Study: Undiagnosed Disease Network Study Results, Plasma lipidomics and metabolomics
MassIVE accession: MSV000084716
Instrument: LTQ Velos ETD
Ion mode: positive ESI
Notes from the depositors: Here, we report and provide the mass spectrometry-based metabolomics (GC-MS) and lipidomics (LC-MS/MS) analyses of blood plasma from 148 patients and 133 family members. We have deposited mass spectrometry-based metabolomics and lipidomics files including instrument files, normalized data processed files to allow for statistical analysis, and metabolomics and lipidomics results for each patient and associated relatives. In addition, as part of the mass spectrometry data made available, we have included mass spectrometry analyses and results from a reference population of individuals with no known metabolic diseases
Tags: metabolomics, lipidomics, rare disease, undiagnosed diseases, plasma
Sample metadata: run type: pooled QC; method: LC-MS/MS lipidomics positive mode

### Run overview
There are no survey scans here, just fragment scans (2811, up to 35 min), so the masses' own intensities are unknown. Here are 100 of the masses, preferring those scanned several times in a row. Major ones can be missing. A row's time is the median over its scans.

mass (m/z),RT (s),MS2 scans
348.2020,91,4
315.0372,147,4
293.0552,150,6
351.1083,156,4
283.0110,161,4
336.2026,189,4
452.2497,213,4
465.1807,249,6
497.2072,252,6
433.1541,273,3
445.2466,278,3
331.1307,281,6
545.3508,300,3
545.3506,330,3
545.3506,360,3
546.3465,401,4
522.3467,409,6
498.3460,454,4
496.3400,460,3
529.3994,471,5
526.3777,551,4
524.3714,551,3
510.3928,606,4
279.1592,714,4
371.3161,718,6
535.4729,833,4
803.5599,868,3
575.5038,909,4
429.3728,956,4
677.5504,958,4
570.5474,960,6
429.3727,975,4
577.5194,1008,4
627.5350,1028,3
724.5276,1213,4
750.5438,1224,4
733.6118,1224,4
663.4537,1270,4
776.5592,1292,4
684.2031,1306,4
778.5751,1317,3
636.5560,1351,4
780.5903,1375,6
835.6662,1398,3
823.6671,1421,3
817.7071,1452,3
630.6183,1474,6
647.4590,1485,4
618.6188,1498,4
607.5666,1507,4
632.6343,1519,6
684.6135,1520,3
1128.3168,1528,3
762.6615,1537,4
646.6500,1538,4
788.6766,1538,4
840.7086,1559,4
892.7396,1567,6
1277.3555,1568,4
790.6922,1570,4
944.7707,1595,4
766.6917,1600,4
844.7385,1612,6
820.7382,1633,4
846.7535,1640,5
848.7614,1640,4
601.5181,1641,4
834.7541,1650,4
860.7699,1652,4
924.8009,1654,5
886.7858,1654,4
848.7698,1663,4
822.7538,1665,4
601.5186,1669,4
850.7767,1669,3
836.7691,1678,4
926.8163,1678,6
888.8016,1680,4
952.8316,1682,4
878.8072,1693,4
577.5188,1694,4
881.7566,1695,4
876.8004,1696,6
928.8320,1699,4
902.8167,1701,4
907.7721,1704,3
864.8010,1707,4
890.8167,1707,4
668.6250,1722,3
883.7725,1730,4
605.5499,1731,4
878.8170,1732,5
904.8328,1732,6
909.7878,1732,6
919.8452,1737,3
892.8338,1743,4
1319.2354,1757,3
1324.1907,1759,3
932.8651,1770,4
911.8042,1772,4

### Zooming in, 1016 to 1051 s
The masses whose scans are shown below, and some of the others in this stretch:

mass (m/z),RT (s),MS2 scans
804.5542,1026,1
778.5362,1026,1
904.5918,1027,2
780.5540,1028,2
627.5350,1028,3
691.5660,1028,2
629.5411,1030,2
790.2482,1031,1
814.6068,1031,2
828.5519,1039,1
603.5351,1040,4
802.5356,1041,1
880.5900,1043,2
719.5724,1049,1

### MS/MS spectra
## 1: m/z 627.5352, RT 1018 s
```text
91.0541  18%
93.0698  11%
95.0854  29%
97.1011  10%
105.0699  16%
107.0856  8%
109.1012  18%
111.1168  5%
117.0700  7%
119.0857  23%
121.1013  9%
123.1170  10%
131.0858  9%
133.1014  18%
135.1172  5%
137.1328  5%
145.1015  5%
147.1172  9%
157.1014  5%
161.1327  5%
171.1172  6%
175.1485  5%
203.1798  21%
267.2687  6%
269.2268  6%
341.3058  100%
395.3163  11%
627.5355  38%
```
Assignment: Tentative composition C41H71O4+.
Peak assignments: m/z 627.5355 C41H71O4+ (precursor) | m/z 395.3163 C24H43O4+ | m/z 341.3058 C21H41O3+ | m/z 269.2268 C20H29+ | m/z 267.2687 C18H35O+ | m/z 203.1798 C15H23+ | m/z 175.1485 C13H19+ | m/z 171.1172 C13H15+ | m/z 161.1327 C12H17+ | m/z 157.1014 C12H13+ | m/z 147.1172 C11H15+ | m/z 145.1015 C11H13+ | m/z 137.1328 C10H17+ | m/z 135.1172 C10H15+ | m/z 133.1014 C10H13+ | m/z 131.0858 C10H11+ | m/z 123.1170 C9H15+ | m/z 121.1013 C9H13+ | m/z 119.0857 C9H11+ | m/z 117.0700 C9H9+ | m/z 111.1168 C8H15+ | m/z 109.1012 C8H13+ | m/z 107.0856 C8H11+ | m/z 105.0699 C8H9+ | m/z 97.1011 C7H13+ | m/z 95.0854 C7H11+ | m/z 93.0698 C7H9+ | m/z 91.0541 C7H7+

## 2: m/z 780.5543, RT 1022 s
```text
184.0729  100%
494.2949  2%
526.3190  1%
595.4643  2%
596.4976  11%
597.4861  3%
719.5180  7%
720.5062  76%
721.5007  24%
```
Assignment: phosphatidylcholine; PC 36:5; C44H78NO8P; [M+H]+.
Peak assignments: m/z 184.0729 C5H15NO4P+

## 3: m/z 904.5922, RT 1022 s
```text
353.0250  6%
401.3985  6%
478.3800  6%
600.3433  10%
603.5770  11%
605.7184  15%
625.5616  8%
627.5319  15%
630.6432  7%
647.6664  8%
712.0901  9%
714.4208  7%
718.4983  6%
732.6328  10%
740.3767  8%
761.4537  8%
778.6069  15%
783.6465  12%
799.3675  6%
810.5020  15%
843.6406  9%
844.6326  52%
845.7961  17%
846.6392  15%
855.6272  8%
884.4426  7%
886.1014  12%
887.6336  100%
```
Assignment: Tentative composition C47H87NO13P+. Much of the strong signal is not assigned to this ion.

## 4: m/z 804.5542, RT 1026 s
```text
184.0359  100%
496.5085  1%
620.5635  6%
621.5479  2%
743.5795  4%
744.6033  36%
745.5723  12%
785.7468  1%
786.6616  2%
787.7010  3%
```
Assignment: Tentative composition C46H79NO8P+. This scan alone may not settle the call. Confidence 0.70.
Peak assignments: m/z 620.5635 C39H74NO4+ | m/z 184.0359 C8H8O5+•

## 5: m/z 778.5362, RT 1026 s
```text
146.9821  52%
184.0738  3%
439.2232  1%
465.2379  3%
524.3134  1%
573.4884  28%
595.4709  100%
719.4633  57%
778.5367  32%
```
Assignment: Tentative composition C42H78NNaO8P+. Confidence 0.51. Likely class: Glycerophospholipids.
Peak assignments: m/z 778.5367 C42H78NNaO8P+ (precursor) | m/z 719.4633 C39H69NaO8P+ | m/z 146.9821 C2H5NaO4P+

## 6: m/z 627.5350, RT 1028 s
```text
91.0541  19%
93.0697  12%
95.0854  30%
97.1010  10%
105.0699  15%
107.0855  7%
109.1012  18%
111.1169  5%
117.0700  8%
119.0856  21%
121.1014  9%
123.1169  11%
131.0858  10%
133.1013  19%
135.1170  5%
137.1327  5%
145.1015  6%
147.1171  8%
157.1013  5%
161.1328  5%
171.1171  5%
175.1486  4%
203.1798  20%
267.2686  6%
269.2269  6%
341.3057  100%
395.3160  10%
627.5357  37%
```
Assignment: Tentative composition C41H71O4+.
Peak assignments: m/z 627.5357 C41H71O4+ (precursor) | m/z 395.3160 C24H43O4+ | m/z 341.3057 C21H41O3+ | m/z 269.2269 C20H29+ | m/z 267.2686 C18H35O+ | m/z 203.1798 C15H23+ | m/z 175.1486 C13H19+ | m/z 171.1171 C13H15+ | m/z 161.1328 C12H17+ | m/z 157.1013 C12H13+ | m/z 147.1171 C11H15+ | m/z 145.1015 C11H13+ | m/z 137.1327 C10H17+ | m/z 135.1170 C10H15+ | m/z 133.1013 C10H13+ | m/z 131.0858 C10H11+ | m/z 123.1169 C9H15+ | m/z 121.1014 C9H13+ | m/z 119.0856 C9H11+ | m/z 117.0700 C9H9+ | m/z 111.1169 C8H15+ | m/z 109.1012 C8H13+ | m/z 107.0855 C8H11+ | m/z 105.0699 C8H9+ | m/z 97.1010 C7H13+ | m/z 95.0854 C7H11+ | m/z 93.0697 C7H9+ | m/z 91.0541 C7H7+

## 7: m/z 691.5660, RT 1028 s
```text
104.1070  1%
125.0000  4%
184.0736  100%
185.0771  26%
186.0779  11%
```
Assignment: Likely inorganic or metal-containing ion. This scan alone may not settle the call. Confidence 0.73.

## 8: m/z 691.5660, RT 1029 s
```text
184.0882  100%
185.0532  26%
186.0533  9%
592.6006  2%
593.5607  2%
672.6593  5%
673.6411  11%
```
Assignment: Likely inorganic or metal-containing ion. This scan alone may not settle the call. Confidence 0.73.

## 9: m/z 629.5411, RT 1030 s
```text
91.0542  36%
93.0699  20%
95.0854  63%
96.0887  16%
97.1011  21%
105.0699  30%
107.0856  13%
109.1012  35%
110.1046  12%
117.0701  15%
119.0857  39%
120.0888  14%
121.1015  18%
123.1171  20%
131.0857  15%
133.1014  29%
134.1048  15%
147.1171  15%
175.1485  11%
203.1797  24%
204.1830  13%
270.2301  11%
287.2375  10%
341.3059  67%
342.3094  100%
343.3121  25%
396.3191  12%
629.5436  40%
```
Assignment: Tentative composition C41H71O4+. Confidence 0.84. Likely class: Glycerolipids. The selected precursor is its M+2 isotope peak.

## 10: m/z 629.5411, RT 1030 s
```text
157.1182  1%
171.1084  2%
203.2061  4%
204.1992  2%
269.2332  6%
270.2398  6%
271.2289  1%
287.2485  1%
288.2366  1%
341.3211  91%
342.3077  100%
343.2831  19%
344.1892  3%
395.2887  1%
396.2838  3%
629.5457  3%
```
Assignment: Tentative composition C41H71O4+. The selected precursor is its M+2 isotope peak.

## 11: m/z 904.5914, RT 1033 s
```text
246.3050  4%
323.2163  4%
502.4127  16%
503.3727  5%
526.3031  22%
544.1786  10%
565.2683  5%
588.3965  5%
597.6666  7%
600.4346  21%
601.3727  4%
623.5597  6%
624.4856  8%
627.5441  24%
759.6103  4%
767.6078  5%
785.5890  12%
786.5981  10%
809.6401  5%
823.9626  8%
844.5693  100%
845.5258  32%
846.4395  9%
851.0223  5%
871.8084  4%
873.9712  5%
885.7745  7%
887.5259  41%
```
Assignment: Tentative composition C47H87NO13P+. Confidence 0.76. Likely class: Glycerophospholipids.
Peak assignments: m/z 844.5693 C45H83NO11P+ | m/z 624.4856 C36H66NO7+ | m/z 623.5597 C39H75O5+ | m/z 601.3727 C28H58O11P+ | m/z 526.3031 C27H44NO9+ | m/z 503.3727 C31H51O5+ | m/z 502.4127 C28H56NO6+

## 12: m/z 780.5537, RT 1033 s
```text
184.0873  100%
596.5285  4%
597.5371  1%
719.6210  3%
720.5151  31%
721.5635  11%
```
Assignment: Composition C44H79NO8P+; not identified further. This scan alone may not settle the call.

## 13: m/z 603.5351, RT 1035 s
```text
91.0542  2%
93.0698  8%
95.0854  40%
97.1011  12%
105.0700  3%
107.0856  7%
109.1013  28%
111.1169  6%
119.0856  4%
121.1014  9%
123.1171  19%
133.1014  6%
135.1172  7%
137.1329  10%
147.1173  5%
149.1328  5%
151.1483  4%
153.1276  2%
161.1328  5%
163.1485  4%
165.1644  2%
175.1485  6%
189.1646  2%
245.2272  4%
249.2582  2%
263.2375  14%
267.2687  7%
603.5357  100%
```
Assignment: C39H71O4+; most likely C39H72O5 as [M+H-H2O]+. No structure assigned. Confidence 0.92. Likely class: Glycerolipids.
Peak assignments: m/z 603.5357 C39H71O4+ (precursor) | m/z 267.2687 C18H35O+ | m/z 263.2375 C18H31O+ | m/z 249.2582 C18H33+ | m/z 245.2272 C18H29+ | m/z 189.1646 C14H21+ | m/z 175.1485 C13H19+ | m/z 165.1644 C12H21+ | m/z 163.1485 C12H19+ | m/z 161.1328 C12H17+ | m/z 153.1276 C10H17O+ | m/z 151.1483 C11H19+ | m/z 149.1328 C11H17+ | m/z 147.1173 C11H15+ | m/z 137.1329 C10H17+ | m/z 135.1172 C10H15+ | m/z 133.1014 C10H13+ | m/z 123.1171 C9H15+ | m/z 121.1014 C9H13+ | m/z 119.0856 C9H11+ | m/z 111.1169 C8H15+ | m/z 109.1013 C8H13+ | m/z 107.0856 C8H11+ | m/z 105.0700 C8H9+ | m/z 97.1011 C7H13+ | m/z 95.0854 C7H11+ | m/z 93.0698 C7H9+ | m/z 91.0542 C7H7+

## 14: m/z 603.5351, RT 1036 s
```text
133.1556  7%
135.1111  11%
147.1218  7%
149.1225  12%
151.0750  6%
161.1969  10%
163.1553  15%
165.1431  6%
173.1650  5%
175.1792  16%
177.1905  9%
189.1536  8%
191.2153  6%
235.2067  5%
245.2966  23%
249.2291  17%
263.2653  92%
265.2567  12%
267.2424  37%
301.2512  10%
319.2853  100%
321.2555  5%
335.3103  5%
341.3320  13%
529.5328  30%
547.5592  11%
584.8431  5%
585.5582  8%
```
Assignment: Tentative composition C39H71O4+.

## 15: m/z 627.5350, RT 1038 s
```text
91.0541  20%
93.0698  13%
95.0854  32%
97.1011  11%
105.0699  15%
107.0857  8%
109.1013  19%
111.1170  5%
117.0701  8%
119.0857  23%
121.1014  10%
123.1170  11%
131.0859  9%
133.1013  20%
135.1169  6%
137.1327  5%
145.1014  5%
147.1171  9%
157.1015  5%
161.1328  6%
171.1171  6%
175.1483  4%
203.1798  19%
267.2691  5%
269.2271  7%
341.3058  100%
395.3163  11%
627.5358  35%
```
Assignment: Tentative composition C41H71O4+.
Peak assignments: m/z 627.5358 C41H71O4+ (precursor) | m/z 395.3163 C24H43O4+ | m/z 341.3058 C21H41O3+ | m/z 269.2271 C20H29+ | m/z 267.2691 C18H35O+ | m/z 203.1798 C15H23+ | m/z 175.1483 C13H19+ | m/z 171.1171 C13H15+ | m/z 161.1328 C12H17+ | m/z 157.1015 C12H13+ | m/z 147.1171 C11H15+ | m/z 145.1014 C11H13+ | m/z 137.1327 C10H17+ | m/z 135.1169 C10H15+ | m/z 133.1013 C10H13+ | m/z 131.0859 C10H11+ | m/z 123.1170 C9H15+ | m/z 121.1014 C9H13+ | m/z 119.0857 C9H11+ | m/z 117.0701 C9H9+ | m/z 111.1170 C8H15+ | m/z 109.1013 C8H13+ | m/z 107.0857 C8H11+ | m/z 105.0699 C8H9+ | m/z 97.1011 C7H13+ | m/z 95.0854 C7H11+ | m/z 93.0698 C7H9+ | m/z 91.0541 C7H7+

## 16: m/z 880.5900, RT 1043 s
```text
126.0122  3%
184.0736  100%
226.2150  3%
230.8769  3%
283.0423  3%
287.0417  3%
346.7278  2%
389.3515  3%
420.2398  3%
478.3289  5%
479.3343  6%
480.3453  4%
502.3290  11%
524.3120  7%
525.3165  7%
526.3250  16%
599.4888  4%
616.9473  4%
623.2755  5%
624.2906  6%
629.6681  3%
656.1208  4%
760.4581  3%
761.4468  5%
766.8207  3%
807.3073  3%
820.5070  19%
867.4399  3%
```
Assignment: Tentative composition C45H87NO13P+. This scan alone may not settle the call. Confidence 0.67.
Peak assignments: m/z 599.4888 C35H67O7+ | m/z 502.3290 C26H49NO6P+ | m/z 478.3289 C24H49NO6P+ | m/z 184.0736 C5H15NO4P+

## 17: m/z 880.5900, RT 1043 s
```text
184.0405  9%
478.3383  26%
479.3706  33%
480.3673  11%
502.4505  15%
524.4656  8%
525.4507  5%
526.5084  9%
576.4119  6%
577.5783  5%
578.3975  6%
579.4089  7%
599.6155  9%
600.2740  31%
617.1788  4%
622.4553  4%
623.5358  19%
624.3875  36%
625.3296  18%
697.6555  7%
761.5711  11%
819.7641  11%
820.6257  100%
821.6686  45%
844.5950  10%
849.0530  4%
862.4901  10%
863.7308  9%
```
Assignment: Tentative composition C45H87NO13P+. This scan alone may not settle the call.

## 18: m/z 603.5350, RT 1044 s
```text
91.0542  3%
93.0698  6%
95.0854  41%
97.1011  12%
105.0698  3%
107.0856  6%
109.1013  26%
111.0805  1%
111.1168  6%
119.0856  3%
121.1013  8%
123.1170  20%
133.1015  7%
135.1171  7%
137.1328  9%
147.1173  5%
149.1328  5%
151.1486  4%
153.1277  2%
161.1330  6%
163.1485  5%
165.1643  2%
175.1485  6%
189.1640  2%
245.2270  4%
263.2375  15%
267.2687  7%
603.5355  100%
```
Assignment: C39H71O4+; most likely C39H72O5 as [M+H-H2O]+. No structure assigned. Confidence 0.92. Likely class: Glycerolipids.
Peak assignments: m/z 603.5355 C39H71O4+ (precursor) | m/z 267.2687 C18H35O+ | m/z 263.2375 C18H31O+ | m/z 245.2270 C18H29+ | m/z 189.1640 C14H21+ | m/z 175.1485 C13H19+ | m/z 165.1643 C12H21+ | m/z 163.1485 C12H19+ | m/z 161.1330 C12H17+ | m/z 153.1277 C10H17O+ | m/z 151.1486 C11H19+ | m/z 149.1328 C11H17+ | m/z 147.1173 C11H15+ | m/z 137.1328 C10H17+ | m/z 135.1171 C10H15+ | m/z 133.1015 C10H13+ | m/z 123.1170 C9H15+ | m/z 121.1013 C9H13+ | m/z 119.0856 C9H11+ | m/z 111.1168 C8H15+ | m/z 109.1013 C8H13+ | m/z 107.0856 C8H11+ | m/z 105.0698 C8H9+ | m/z 97.1011 C7H13+ | m/z 95.0854 C7H11+ | m/z 93.0698 C7H9+ | m/z 91.0542 C7H7+

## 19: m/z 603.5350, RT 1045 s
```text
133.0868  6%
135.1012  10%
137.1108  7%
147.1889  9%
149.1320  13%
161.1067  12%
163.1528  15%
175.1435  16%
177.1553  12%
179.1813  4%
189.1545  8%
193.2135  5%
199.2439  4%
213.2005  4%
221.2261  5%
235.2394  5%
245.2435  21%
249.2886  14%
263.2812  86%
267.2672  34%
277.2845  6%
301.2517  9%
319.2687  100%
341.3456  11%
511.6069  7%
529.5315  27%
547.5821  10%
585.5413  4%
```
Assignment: Tentative composition C39H71O4+.

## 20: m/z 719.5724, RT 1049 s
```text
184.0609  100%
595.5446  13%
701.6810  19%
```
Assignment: Likely the lipid SM 34:1;O3 (C39H79N2O7P, [M+H]+). This scan alone may not settle the call. Confidence 0.73.
Peak assignments: m/z 184.0609 C8H10NO4+

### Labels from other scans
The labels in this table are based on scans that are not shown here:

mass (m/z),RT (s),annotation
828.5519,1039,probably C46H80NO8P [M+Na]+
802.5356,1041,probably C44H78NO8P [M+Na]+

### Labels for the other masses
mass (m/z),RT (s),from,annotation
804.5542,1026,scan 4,tentatively C46H79NO8P+
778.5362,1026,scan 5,tentatively C42H78NNaO8P+
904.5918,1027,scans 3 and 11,tentatively C47H87NO13P+ (the spectrum may be mixed)
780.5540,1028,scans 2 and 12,"PC 36:5, C44H78NO8P [M+H]+"
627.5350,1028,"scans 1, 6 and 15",tentatively C41H71O4+
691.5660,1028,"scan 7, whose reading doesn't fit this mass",not assigned
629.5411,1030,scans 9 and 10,perhaps an isotope peak of C41H71O4+
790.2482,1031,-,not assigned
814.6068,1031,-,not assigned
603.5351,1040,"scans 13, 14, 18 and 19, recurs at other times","probably C39H72O5 [M+H-H2O]+ (perhaps background, or a peak's tail)"
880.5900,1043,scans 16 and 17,tentatively C45H87NO13P+
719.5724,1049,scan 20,"likely SM 34:1;O3, C39H79N2O7P [M+H]+"